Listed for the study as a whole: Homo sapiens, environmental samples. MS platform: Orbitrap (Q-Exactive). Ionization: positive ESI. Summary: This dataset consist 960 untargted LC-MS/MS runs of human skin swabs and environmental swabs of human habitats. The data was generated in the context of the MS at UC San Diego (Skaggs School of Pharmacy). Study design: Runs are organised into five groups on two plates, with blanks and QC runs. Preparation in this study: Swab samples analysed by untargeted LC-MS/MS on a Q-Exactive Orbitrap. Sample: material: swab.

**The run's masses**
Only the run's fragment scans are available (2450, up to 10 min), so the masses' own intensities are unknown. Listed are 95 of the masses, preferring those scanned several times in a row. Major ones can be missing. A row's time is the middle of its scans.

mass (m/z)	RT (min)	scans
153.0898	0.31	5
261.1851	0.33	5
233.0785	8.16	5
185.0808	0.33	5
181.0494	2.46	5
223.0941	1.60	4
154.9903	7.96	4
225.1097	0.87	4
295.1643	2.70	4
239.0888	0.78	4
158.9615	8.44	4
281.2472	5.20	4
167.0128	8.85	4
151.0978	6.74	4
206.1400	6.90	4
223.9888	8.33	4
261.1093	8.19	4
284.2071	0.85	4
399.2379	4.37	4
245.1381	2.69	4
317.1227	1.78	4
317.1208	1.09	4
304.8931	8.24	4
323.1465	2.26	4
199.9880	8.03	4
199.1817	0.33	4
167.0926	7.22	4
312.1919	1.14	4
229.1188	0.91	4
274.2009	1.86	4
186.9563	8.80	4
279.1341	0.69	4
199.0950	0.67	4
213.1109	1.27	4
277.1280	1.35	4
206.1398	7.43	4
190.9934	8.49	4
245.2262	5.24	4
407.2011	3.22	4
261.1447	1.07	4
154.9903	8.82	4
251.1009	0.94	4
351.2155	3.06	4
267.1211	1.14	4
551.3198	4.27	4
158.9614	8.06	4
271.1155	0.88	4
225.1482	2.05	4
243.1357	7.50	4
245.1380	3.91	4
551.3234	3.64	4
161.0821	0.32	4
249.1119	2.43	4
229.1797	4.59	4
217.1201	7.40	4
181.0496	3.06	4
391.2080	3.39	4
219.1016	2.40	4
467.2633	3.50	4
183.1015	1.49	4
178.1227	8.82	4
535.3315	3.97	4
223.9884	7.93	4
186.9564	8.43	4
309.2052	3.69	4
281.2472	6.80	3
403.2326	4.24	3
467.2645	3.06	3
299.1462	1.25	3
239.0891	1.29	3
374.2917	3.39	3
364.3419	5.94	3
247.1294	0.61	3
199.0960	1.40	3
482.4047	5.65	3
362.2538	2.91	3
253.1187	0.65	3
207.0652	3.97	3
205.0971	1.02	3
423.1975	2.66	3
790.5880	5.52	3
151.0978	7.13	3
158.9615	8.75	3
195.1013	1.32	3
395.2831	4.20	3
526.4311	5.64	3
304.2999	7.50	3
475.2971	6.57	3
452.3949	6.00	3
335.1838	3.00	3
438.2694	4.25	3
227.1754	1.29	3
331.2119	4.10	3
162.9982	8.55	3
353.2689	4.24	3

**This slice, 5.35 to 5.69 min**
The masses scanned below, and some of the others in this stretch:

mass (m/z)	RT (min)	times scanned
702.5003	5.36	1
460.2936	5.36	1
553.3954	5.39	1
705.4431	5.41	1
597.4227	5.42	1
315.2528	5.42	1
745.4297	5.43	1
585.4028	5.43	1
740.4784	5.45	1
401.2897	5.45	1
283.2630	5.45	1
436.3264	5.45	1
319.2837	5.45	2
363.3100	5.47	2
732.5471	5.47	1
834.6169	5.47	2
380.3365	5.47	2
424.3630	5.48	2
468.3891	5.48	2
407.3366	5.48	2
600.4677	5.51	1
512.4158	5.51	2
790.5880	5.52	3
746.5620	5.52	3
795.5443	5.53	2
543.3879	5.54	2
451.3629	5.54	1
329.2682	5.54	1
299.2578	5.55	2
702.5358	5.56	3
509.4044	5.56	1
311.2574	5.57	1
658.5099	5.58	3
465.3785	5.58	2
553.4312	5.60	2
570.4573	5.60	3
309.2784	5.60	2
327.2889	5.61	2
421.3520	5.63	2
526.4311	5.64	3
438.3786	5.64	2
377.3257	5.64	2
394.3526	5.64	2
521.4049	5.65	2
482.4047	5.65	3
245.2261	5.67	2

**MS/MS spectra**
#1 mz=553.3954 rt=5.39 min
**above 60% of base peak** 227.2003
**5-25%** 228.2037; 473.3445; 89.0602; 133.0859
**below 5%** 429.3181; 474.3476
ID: Likely formula C28H56O10 ([M+H]+, ion C28H57O10+).
Assigned peaks: 89.0602 C4H9O2+; 133.0859 C6H13O3+; 227.2003 C14H27O2+
Possible structures for C28H56O10 [M+H]+ (probability): CCCCCCCCCCCC(=O)OCCOCCOCCOCCOCCOCCOCCOCCO (0.46); something else (0.54)

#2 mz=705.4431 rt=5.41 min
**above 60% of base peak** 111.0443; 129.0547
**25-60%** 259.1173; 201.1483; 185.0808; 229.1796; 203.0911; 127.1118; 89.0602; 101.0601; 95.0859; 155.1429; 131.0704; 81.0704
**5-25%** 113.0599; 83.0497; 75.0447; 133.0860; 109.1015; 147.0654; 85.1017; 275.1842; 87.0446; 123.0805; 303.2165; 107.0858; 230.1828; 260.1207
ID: Candidate ion formulas, none certain: C36H65O13+, score 0.28. Fragments with one fitting formula: 131.0704 C6H11O3+, 113.0599 C6H9O2+, 111.0443 C6H7O2+, 109.1015 C8H13+, 107.0858 C8H11+, 101.0601 C5H9O2+, 95.0859 C7H11+, 89.0602 C4H9O2+, 87.0446 C4H7O2+, 85.1017 C6H13+, 83.0497 C5H7O+, 81.0704 C6H9+, 75.0447 C3H7O2+.

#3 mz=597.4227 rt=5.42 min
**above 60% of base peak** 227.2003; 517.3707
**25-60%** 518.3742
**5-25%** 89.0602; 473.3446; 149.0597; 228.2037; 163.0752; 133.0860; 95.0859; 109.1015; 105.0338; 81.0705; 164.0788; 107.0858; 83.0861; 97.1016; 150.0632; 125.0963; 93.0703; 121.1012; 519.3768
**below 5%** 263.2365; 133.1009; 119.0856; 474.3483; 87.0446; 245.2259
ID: Likely formula C30H60O11 ([M+H]+, ion C30H61O11+).
Assigned peaks: 81.0705 C6H9+; 83.0861 C6H11+; 87.0446 C4H7O2+; 89.0602 C4H9O2+; 93.0703 C7H9+; 95.0859 C7H11+; 97.1016 C7H13+; 105.0338 C7H5O+; 107.0858 C8H11+; 109.1015 C8H13+; 119.0856 C9H11+; 121.1012 C9H13+; 133.0860 C6H13O3+; 133.1009 C10H13+; 149.0597 C9H9O2+; 163.0752 C10H11O2+; 227.2003 C14H27O2+; 263.2365 C18H31O+
Possible structures for C30H60O11 [M+H]+ (probability): CCCCCCCCCCCC(=O)OCCOCCOCCOCCOCCOCCOCCOCCOCCO (0.53); something else (0.47)

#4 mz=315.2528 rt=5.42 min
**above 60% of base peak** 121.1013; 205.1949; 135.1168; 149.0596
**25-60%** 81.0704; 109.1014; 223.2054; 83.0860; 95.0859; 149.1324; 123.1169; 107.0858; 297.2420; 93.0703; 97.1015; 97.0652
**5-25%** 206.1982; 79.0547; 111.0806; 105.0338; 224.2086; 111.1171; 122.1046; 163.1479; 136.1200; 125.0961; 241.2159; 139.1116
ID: Likely formula C18H34O4 ([M+H]+, ion C18H35O4+). Likely class: Glycerolipids.
Assigned peaks: 79.0547 C6H7+; 81.0704 C6H9+; 83.0860 C6H11+; 93.0703 C7H9+; 95.0859 C7H11+; 97.0652 C6H9O+; 97.1015 C7H13+; 105.0338 C7H5O+; 107.0858 C8H11+; 109.1014 C8H13+; 111.0806 C7H11O+; 111.1171 C8H15+; 121.1013 C9H13+; 123.1169 C9H15+; 135.1168 C10H15+; 139.1116 C9H15O+; 149.1324 C11H17+; 163.1479 C12H19+; 205.1949 C15H25+; 223.2054 C15H27O+ (C3H8O3 lost); 241.2159 C15H29O2+ (C3H6O2 lost); 297.2420 C18H33O3+ (H2O lost)

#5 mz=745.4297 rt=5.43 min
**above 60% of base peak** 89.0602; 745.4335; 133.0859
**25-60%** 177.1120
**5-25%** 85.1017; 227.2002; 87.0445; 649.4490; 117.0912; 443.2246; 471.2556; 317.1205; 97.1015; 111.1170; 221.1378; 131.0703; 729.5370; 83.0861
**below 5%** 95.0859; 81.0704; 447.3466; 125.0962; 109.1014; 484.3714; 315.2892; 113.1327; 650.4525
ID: Candidate ion formulas, none certain: C45H61O9+, score 0.45. Fragments with one fitting formula: 117.0912 C6H13O2+, 111.1170 C8H15+, 97.1015 C7H13+, 89.0602 C4H9O2+, 87.0445 C4H7O2+, 85.1017 C6H13+, 83.0861 C6H11+.

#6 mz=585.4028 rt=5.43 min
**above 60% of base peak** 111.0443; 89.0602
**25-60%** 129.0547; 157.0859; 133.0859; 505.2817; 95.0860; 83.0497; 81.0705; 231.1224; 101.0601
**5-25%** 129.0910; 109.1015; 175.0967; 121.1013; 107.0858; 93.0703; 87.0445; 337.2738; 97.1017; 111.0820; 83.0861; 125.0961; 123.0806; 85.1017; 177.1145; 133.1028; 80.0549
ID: Fragments with one fitting formula: 121.1013 C9H13+, 111.0443 C6H7O2+, 109.1015 C8H13+, 107.0858 C8H11+, 101.0601 C5H9O2+, 97.1017 C7H13+, 95.0860 C7H11+, 93.0703 C7H9+, 89.0602 C4H9O2+, 87.0445 C4H7O2+, 85.1017 C6H13+, 83.0861 C6H11+, 83.0497 C5H7O+, 81.0705 C6H9+.

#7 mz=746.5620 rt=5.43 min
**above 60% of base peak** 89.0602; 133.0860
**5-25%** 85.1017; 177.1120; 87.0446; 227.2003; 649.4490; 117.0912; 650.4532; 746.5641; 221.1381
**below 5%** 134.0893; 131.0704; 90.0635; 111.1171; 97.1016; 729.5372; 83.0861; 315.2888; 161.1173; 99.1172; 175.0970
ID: [M+NH4]+ of C37H76O13; a weak lead is CCCCCCCCCCCCCOCCOCCOCCOCCOCCOCCOCCOCCOCCOCCOCCOCCO or something close to it.
Assigned peaks: 85.1017 C6H13+; 87.0446 C4H7O2+; 89.0602 C4H9O2+; 97.1016 C7H13+; 111.1171 C8H15+; 117.0912 C6H13O2+; 131.0704 C6H11O3+; 133.0860 C6H13O3+; 177.1120 C8H17O4+; 221.1381 C10H21O5+; 227.2003 C14H27O2+; 729.5372 C37H77O13+ (NH3 lost); 746.5641 C37H80NO13+ (precursor)
Possible structures for C37H76O13 [M+NH4]+ (probability): CCCCCCCCCCCCCOCCOCCOCCOCCOCCOCCOCCOCCOCCOCCOCCOCCO (0.37); CC(C)CCCCCCCCCCOCCOCCOCCOCCOCCOCCOCCOCCOCCOCCOCCOCCO (0.04); something else (0.59)

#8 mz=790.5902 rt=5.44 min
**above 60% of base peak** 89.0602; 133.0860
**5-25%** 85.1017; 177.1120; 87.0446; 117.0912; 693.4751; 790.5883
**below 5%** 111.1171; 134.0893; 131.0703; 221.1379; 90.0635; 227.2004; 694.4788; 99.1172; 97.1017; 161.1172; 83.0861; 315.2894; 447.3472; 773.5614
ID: Likely formula C39H80O14 ([M+NH4]+, ion C39H84NO14+).
Assigned peaks: 85.1017 C6H13+; 87.0446 C4H7O2+; 89.0602 C4H9O2+; 111.1171 C8H15+; 117.0912 C6H13O2+; 131.0703 C6H11O3+; 133.0860 C6H13O3+; 177.1120 C8H17O4+; 221.1379 C10H21O5+; 227.2004 C14H27O2+; 790.5883 C39H84NO14+ (precursor)
Possible structures for C39H80O14 [M+NH4]+ (probability): CCCCCCCCCCCCCOCCOCCOCCOCCOCCOCCOCCOCCOCCOCCOCCOCCOCCO (0.45); CC(C)CCCCCCCCCCOCCOCCOCCOCCOCCOCCOCCOCCOCCOCCOCCOCCOCCO (0.05); something else (0.50)

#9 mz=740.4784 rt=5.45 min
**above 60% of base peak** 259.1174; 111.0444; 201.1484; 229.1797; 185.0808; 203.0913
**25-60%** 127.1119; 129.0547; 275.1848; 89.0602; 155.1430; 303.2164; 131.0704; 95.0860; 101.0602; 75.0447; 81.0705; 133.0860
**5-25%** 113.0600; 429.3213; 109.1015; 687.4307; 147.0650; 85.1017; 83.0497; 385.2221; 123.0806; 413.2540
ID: Candidate ion formulas, none certain: C36H70NO14+, score 0.51. If right, neutral C36H66O14, [M+NH4]+. Under C36H70NO14+: fragment formulas: 687.4307 C36H63O12+, 429.3213 C24H45O6+, 385.2221 C20H33O7+, 303.2164 C16H31O5+, 275.1848 C14H27O5+, 259.1174 C12H19O6+, 229.1797 C13H25O3+, 203.0913 C9H15O5+, 201.1484 C11H21O3+, 185.0808 C9H13O4+, 155.1430 C10H19O+, 147.0650 C6H11O4+, 133.0860 C6H13O3+, 131.0704 C6H11O3+, 129.0547 C6H9O3+, 127.1119 C8H15O+, 113.0600 C6H9O2+, 111.0444 C6H7O2+, 109.1015 C8H13+, 101.0602 C5H9O2+, 95.0860 C7H11+, 89.0602 C4H9O2+, 85.1017 C6H13+, 83.0497 C5H7O+, 81.0705 C6H9+, 75.0447 C3H7O2+.

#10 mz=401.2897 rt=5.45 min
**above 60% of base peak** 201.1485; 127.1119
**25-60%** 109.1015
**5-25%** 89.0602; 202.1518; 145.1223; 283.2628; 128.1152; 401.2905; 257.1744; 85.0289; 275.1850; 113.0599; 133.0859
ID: Ion formula C22H41O6+; adduct and structure open.
Assigned peaks: 85.0289 C4H5O2+; 109.1015 C8H13+; 113.0599 C6H9O2+; 127.1119 C8H15O+; 145.1223 C8H17O2+; 201.1485 C11H21O3+; 257.1744 C14H25O4+; 275.1850 C14H27O5+; 283.2628 C18H35O2+; 401.2905 C22H41O6+ (precursor)

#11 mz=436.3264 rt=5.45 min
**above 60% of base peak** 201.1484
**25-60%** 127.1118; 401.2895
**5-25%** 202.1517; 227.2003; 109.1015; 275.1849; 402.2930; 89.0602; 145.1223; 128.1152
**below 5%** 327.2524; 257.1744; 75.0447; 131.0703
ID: Likely formula C22H42O7 ([M+NH4]+, ion C22H46NO7+).
Assigned peaks: 89.0602 C4H9O2+; 109.1015 C8H13+; 127.1118 C8H15O+; 145.1223 C8H17O2+; 201.1484 C11H21O3+; 227.2003 C14H27O2+; 275.1849 C14H27O5+; 327.2524 C19H35O4+; 401.2895 C22H41O6+ (H2O + NH3 lost)
Possible structures for C22H42O7 [M+NH4]+ (probability): CCCCCCCC(=O)OCC(O)COCC(O)COC(=O)CCCCCCC (0.44); CCCCCCCC(=O)OCC(O)COCC(CO)OC(=O)CCCCCCC (in silico) (0.03); something else (0.53)

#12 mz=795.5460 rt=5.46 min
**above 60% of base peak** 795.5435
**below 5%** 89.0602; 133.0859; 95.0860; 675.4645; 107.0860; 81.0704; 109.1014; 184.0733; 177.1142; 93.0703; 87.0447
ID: Appears at about the same time as scan 8, and the two masses fit one molecule, C39H80O14, as [M+NH4]+ there and [M+Na]+ here. Without that clue: Fragments with one fitting formula: 109.1014 C8H13+, 107.0860 C8H11+, 95.0860 C7H11+, 93.0703 C7H9+, 89.0602 C4H9O2+, 87.0447 C4H7O2+, 81.0704 C6H9+.

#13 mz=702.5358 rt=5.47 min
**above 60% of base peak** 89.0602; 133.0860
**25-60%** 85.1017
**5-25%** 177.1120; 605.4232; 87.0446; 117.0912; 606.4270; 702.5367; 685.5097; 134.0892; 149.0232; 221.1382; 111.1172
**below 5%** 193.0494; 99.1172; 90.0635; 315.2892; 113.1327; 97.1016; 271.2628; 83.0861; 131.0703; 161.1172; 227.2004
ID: Likely formula C35H72O12 ([M+NH4]+, ion C35H76NO12+).
Assigned peaks: 85.1017 C6H13+; 87.0446 C4H7O2+; 89.0602 C4H9O2+; 99.1172 C7H15+; 111.1172 C8H15+; 117.0912 C6H13O2+; 133.0860 C6H13O3+; 149.0232 C8H5O3+; 177.1120 C8H17O4+; 193.0494 C10H9O4+; 221.1382 C10H21O5+; 315.2892 C19H39O3+; 685.5097 C35H73O12+ (NH3 lost); 702.5367 C35H76NO12+ (precursor)
Possible structures for C35H72O12 [M+NH4]+ (probability): CCCCCCCCCCCCCOCCOCCOCCOCCOCCOCCOCCOCCOCCOCCOCCO (0.47); CC(C)CCCCCCCCCCOCCOCCOCCOCCOCCOCCOCCOCCOCCOCCOCCO (0.04); something else (0.49)

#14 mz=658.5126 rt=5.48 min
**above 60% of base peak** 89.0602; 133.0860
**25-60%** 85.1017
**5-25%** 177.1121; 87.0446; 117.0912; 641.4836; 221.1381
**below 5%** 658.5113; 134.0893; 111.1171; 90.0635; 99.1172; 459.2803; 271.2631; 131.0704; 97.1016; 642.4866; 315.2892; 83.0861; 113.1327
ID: [M+NH4]+ of C33H68O11; a weak lead is C13-Alcohol-10-ethoxylate, CCCCCCCCCCCCCOCCOCCOCCOCCOCCOCCOCCOCCOCCOCCO or something close to it. Likely class: Organooxygen compounds.
Assigned peaks: 85.1017 C6H13+; 87.0446 C4H7O2+; 89.0602 C4H9O2+; 111.1171 C8H15+; 117.0912 C6H13O2+; 133.0860 C6H13O3+; 177.1121 C8H17O4+; 221.1381 C10H21O5+; 641.4836 C33H69O11+ (NH3 lost); 658.5113 C33H72NO11+ (precursor)
Possible structures for C33H68O11 [M+NH4]+ (probability): C13-Alcohol-10-ethoxylate, CCCCCCCCCCCCCOCCOCCOCCOCCOCCOCCOCCOCCOCCOCCO (0.41); CC(C)CCCCCCCCCCOCCOCCOCCOCCOCCOCCOCCOCCOCCOCCO (0.05); something else (0.54)

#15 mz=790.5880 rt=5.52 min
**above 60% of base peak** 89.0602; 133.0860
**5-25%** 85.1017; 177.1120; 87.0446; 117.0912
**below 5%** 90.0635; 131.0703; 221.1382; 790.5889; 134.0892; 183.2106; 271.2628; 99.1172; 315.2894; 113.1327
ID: Likely formula C39H80O14 ([M+NH4]+, ion C39H84NO14+).
Assigned peaks: 85.1017 C6H13+; 87.0446 C4H7O2+; 89.0602 C4H9O2+; 117.0912 C6H13O2+; 131.0703 C6H11O3+; 133.0860 C6H13O3+; 177.1120 C8H17O4+; 183.2106 C13H27+; 221.1382 C10H21O5+; 790.5889 C39H84NO14+ (precursor)
Possible structures for C39H80O14 [M+NH4]+ (probability): CCCCCCCCCCCCCOCCOCCOCCOCCOCCOCCOCCOCCOCCOCCOCCOCCOCCO (0.45); CC(C)CCCCCCCCCCOCCOCCOCCOCCOCCOCCOCCOCCOCCOCCOCCOCCOCCO (0.05); something else (0.50)

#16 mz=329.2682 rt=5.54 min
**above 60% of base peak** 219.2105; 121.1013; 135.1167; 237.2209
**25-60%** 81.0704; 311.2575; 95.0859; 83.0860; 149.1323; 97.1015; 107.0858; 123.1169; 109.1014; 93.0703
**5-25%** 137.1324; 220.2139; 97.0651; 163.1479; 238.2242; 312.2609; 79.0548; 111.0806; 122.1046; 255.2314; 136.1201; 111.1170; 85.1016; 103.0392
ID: Likely formula C19H36O4 ([M+H]+, ion C19H37O4+).
Assigned peaks: 79.0548 C6H7+; 81.0704 C6H9+; 83.0860 C6H11+; 85.1016 C6H13+; 93.0703 C7H9+; 95.0859 C7H11+; 97.0651 C6H9O+; 97.1015 C7H13+; 103.0392 C4H7O3+; 107.0858 C8H11+; 109.1014 C8H13+; 111.0806 C7H11O+; 111.1170 C8H15+; 121.1013 C9H13+; 123.1169 C9H15+; 135.1167 C10H15+; 137.1324 C10H17+; 149.1323 C11H17+; 163.1479 C12H19+; 219.2105 C16H27+; 237.2209 C16H29O+ (C3H8O3 lost); 255.2314 C16H31O2+ (C3H6O2 lost); 311.2575 C19H35O3+ (H2O lost)

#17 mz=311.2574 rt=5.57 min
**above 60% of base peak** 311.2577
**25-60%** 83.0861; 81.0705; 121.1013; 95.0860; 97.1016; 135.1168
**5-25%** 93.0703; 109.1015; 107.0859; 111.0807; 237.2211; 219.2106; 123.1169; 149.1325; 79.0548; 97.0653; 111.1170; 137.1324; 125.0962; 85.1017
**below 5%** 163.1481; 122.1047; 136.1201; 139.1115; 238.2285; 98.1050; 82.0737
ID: Appears at about the same time as scan 16, and the two masses fit one molecule, C19H36O4, as [M+H]+ there and [M+H-H2O]+ here. The ion is then C19H35O3+.
Assigned peaks: 79.0548 C6H7+; 81.0705 C6H9+; 83.0861 C6H11+; 85.1017 C6H13+; 93.0703 C7H9+; 95.0860 C7H11+; 97.0653 C6H9O+; 97.1016 C7H13+; 107.0859 C8H11+; 109.1015 C8H13+; 111.0807 C7H11O+; 111.1170 C8H15+; 121.1013 C9H13+; 123.1169 C9H15+; 135.1168 C10H15+; 137.1324 C10H17+; 139.1115 C9H15O+; 149.1325 C11H17+; 163.1481 C12H19+; 219.2106 C16H27+ (C3H8O3 lost); 237.2211 C16H29O+ (C3H6O2 lost); 311.2577 C19H35O3+ (precursor)

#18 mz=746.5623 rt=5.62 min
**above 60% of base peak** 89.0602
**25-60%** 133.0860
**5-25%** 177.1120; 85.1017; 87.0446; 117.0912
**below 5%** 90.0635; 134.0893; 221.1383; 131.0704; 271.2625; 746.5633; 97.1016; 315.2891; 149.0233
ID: [M+NH4]+ of C37H76O13; a weak lead is CCCCCCCCCCCCCOCCOCCOCCOCCOCCOCCOCCOCCOCCOCCOCCOCCO or something close to it.
Assigned peaks: 85.1017 C6H13+; 87.0446 C4H7O2+; 89.0602 C4H9O2+; 117.0912 C6H13O2+; 133.0860 C6H13O3+; 177.1120 C8H17O4+; 221.1383 C10H21O5+; 746.5633 C37H80NO13+ (precursor)
Possible structures for C37H76O13 [M+NH4]+ (probability): CCCCCCCCCCCCCOCCOCCOCCOCCOCCOCCOCCOCCOCCOCCOCCOCCO (0.37); CC(C)CCCCCCCCCCOCCOCCOCCOCCOCCOCCOCCOCCOCCOCCOCCOCCO (0.04); something else (0.59)

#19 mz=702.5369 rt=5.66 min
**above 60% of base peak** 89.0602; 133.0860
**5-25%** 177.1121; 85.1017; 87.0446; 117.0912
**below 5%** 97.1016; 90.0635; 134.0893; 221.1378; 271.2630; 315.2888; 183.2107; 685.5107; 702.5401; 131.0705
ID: Likely formula C35H72O12 ([M+NH4]+, ion C35H76NO12+).
Assigned peaks: 85.1017 C6H13+; 87.0446 C4H7O2+; 89.0602 C4H9O2+; 97.1016 C7H13+; 117.0912 C6H13O2+; 133.0860 C6H13O3+; 177.1121 C8H17O4+; 221.1378 C10H21O5+; 271.2630 C17H35O2+; 702.5401 C35H76NO12+ (precursor)
Possible structures for C35H72O12 [M+NH4]+ (probability): CCCCCCCCCCCCCOCCOCCOCCOCCOCCOCCOCCOCCOCCOCCOCCO (0.47); CC(C)CCCCCCCCCCOCCOCCOCCOCCOCCOCCOCCOCCOCCOCCOCCO (0.04); something else (0.49)

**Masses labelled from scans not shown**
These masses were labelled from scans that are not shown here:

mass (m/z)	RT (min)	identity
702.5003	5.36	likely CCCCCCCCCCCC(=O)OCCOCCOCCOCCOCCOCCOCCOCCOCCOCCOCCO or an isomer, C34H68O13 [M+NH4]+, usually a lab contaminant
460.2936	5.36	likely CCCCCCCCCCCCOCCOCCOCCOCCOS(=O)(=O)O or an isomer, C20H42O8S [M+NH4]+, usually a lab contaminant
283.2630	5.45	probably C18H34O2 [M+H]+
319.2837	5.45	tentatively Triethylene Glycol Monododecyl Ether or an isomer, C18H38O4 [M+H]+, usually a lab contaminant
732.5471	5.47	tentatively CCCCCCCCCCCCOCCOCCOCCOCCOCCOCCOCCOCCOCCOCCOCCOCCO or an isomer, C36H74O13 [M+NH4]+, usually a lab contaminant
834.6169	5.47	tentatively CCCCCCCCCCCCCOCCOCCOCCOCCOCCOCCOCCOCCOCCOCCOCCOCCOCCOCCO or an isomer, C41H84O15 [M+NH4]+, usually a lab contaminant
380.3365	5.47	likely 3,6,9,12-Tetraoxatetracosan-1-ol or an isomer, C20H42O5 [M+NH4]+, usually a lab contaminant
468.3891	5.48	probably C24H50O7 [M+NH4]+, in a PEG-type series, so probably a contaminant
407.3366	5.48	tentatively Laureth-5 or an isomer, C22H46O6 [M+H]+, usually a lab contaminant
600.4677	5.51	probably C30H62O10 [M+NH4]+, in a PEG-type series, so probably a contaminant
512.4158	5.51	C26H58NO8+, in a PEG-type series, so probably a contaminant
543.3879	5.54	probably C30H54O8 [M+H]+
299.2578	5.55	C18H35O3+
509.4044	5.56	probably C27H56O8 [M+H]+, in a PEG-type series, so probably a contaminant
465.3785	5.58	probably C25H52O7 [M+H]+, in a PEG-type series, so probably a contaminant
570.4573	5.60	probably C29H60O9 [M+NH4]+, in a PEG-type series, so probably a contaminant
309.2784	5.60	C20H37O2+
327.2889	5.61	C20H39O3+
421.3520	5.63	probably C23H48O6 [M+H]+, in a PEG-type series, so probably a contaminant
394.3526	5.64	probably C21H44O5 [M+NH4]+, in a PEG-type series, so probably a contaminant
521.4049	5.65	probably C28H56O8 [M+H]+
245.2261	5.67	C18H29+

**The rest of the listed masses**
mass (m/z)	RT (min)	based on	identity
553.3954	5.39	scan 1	probably C28H56O10 [M+H]+
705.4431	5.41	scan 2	not assigned
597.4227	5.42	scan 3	probably C30H60O11 [M+H]+
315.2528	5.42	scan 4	probably C18H34O4 [M+H]+
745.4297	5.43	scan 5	not assigned
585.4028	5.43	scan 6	not assigned
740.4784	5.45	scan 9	not assigned
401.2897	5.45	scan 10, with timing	probably [M+H-H2O]+ of the molecule that gives 436.3264 (C22H42O7)
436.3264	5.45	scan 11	probably C22H42O7 [M+NH4]+
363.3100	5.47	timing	probably [M+H]+ of the molecule that gives 380.3365 (likely 3,6,9,12-Tetraoxatetracosan-1-ol or an isomer), usually a lab contaminant
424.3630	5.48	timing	probably [M+NH4]+ of the molecule that gives 407.3366 (tentatively Laureth-5 or an isomer), usually a lab contaminant
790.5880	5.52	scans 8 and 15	probably C39H80O14 [M+NH4]+
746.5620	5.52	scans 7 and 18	tentatively CCCCCCCCCCCCCOCCOCCOCCOCCOCCOCCOCCOCCOCCOCCOCCOCCO or an isomer, C37H76O13 [M+NH4]+, usually a lab contaminant
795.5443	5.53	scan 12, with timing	probably [M+Na]+ of the molecule that gives 790.5880 (C39H80O14)
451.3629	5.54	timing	probably [M+H]+ of the molecule that gives 468.3891 (C24H50O7), in a PEG-type series, so probably a contaminant
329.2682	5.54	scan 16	probably C19H36O4 [M+H]+
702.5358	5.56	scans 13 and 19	probably C35H72O12 [M+NH4]+
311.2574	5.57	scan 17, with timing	probably [M+H-H2O]+ of the molecule that gives 329.2682 (C19H36O4)
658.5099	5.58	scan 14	tentatively C13-Alcohol-10-ethoxylate or an isomer, C33H68O11 [M+NH4]+, usually a lab contaminant
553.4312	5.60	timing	probably [M+H]+ of the molecule that gives 570.4573 (C29H60O9), in a PEG-type series, so probably a contaminant
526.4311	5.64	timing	probably [M+NH4]+ of the molecule that gives 509.4044 (C27H56O8), in a PEG-type series, so probably a contaminant
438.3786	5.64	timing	probably [M+NH4]+ of the molecule that gives 421.3520 (C23H48O6), in a PEG-type series, so probably a contaminant
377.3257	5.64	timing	probably [M+H]+ of the molecule that gives 394.3526 (C21H44O5), in a PEG-type series, so probably a contaminant
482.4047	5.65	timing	probably [M+NH4]+ of the molecule that gives 465.3785 (C25H52O7), in a PEG-type series, so probably a contaminant

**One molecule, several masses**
- At 5.45 min, 2 masses probably come from one molecule, C22H42O7: 436.3264 [M+NH4]+ and 401.2897 [M+H-H2O]+.
- At 5.47 min, 2 masses probably come from one molecule, likely 3,6,9,12-Tetraoxatetracosan-1-ol or an isomer (C20H42O5), usually a lab contaminant: 380.3365 [M+NH4]+ and 363.3100 [M+H]+.
- At 5.48 min, 2 masses probably come from one molecule, C24H50O7, in a PEG-type series, so probably a contaminant: 468.3891 [M+NH4]+ and 451.3629 [M+H]+.
- At 5.48 min, 2 masses probably come from one molecule, tentatively Laureth-5 or an isomer (C22H46O6), usually a lab contaminant: 407.3366 [M+H]+ and 424.3630 [M+NH4]+.
- At 5.52 min, 2 masses probably come from one molecule, C39H80O14: 790.5880 [M+NH4]+ and 795.5443 [M+Na]+.
- At 5.54 min, 2 masses probably come from one molecule, C19H36O4: 329.2682 [M+H]+ and 311.2574 [M+H-H2O]+.
- At 5.56 min, 2 masses probably come from one molecule, C27H56O8, in a PEG-type series, so probably a contaminant: 509.4044 [M+H]+ and 526.4311 [M+NH4]+.
- At 5.58 min, 2 masses probably come from one molecule, C25H52O7, in a PEG-type series, so probably a contaminant: 465.3785 [M+H]+ and 482.4047 [M+NH4]+.
- At 5.60 min, 2 masses probably come from one molecule, C29H60O9, in a PEG-type series, so probably a contaminant: 570.4573 [M+NH4]+ and 553.4312 [M+H]+.
- At 5.63 min, 2 masses probably come from one molecule, C23H48O6, in a PEG-type series, so probably a contaminant: 421.3520 [M+H]+ and 438.3786 [M+NH4]+.
- At 5.64 min, 2 masses probably come from one molecule, C21H44O5, in a PEG-type series, so probably a contaminant: 394.3526 [M+NH4]+ and 377.3257 [M+H]+.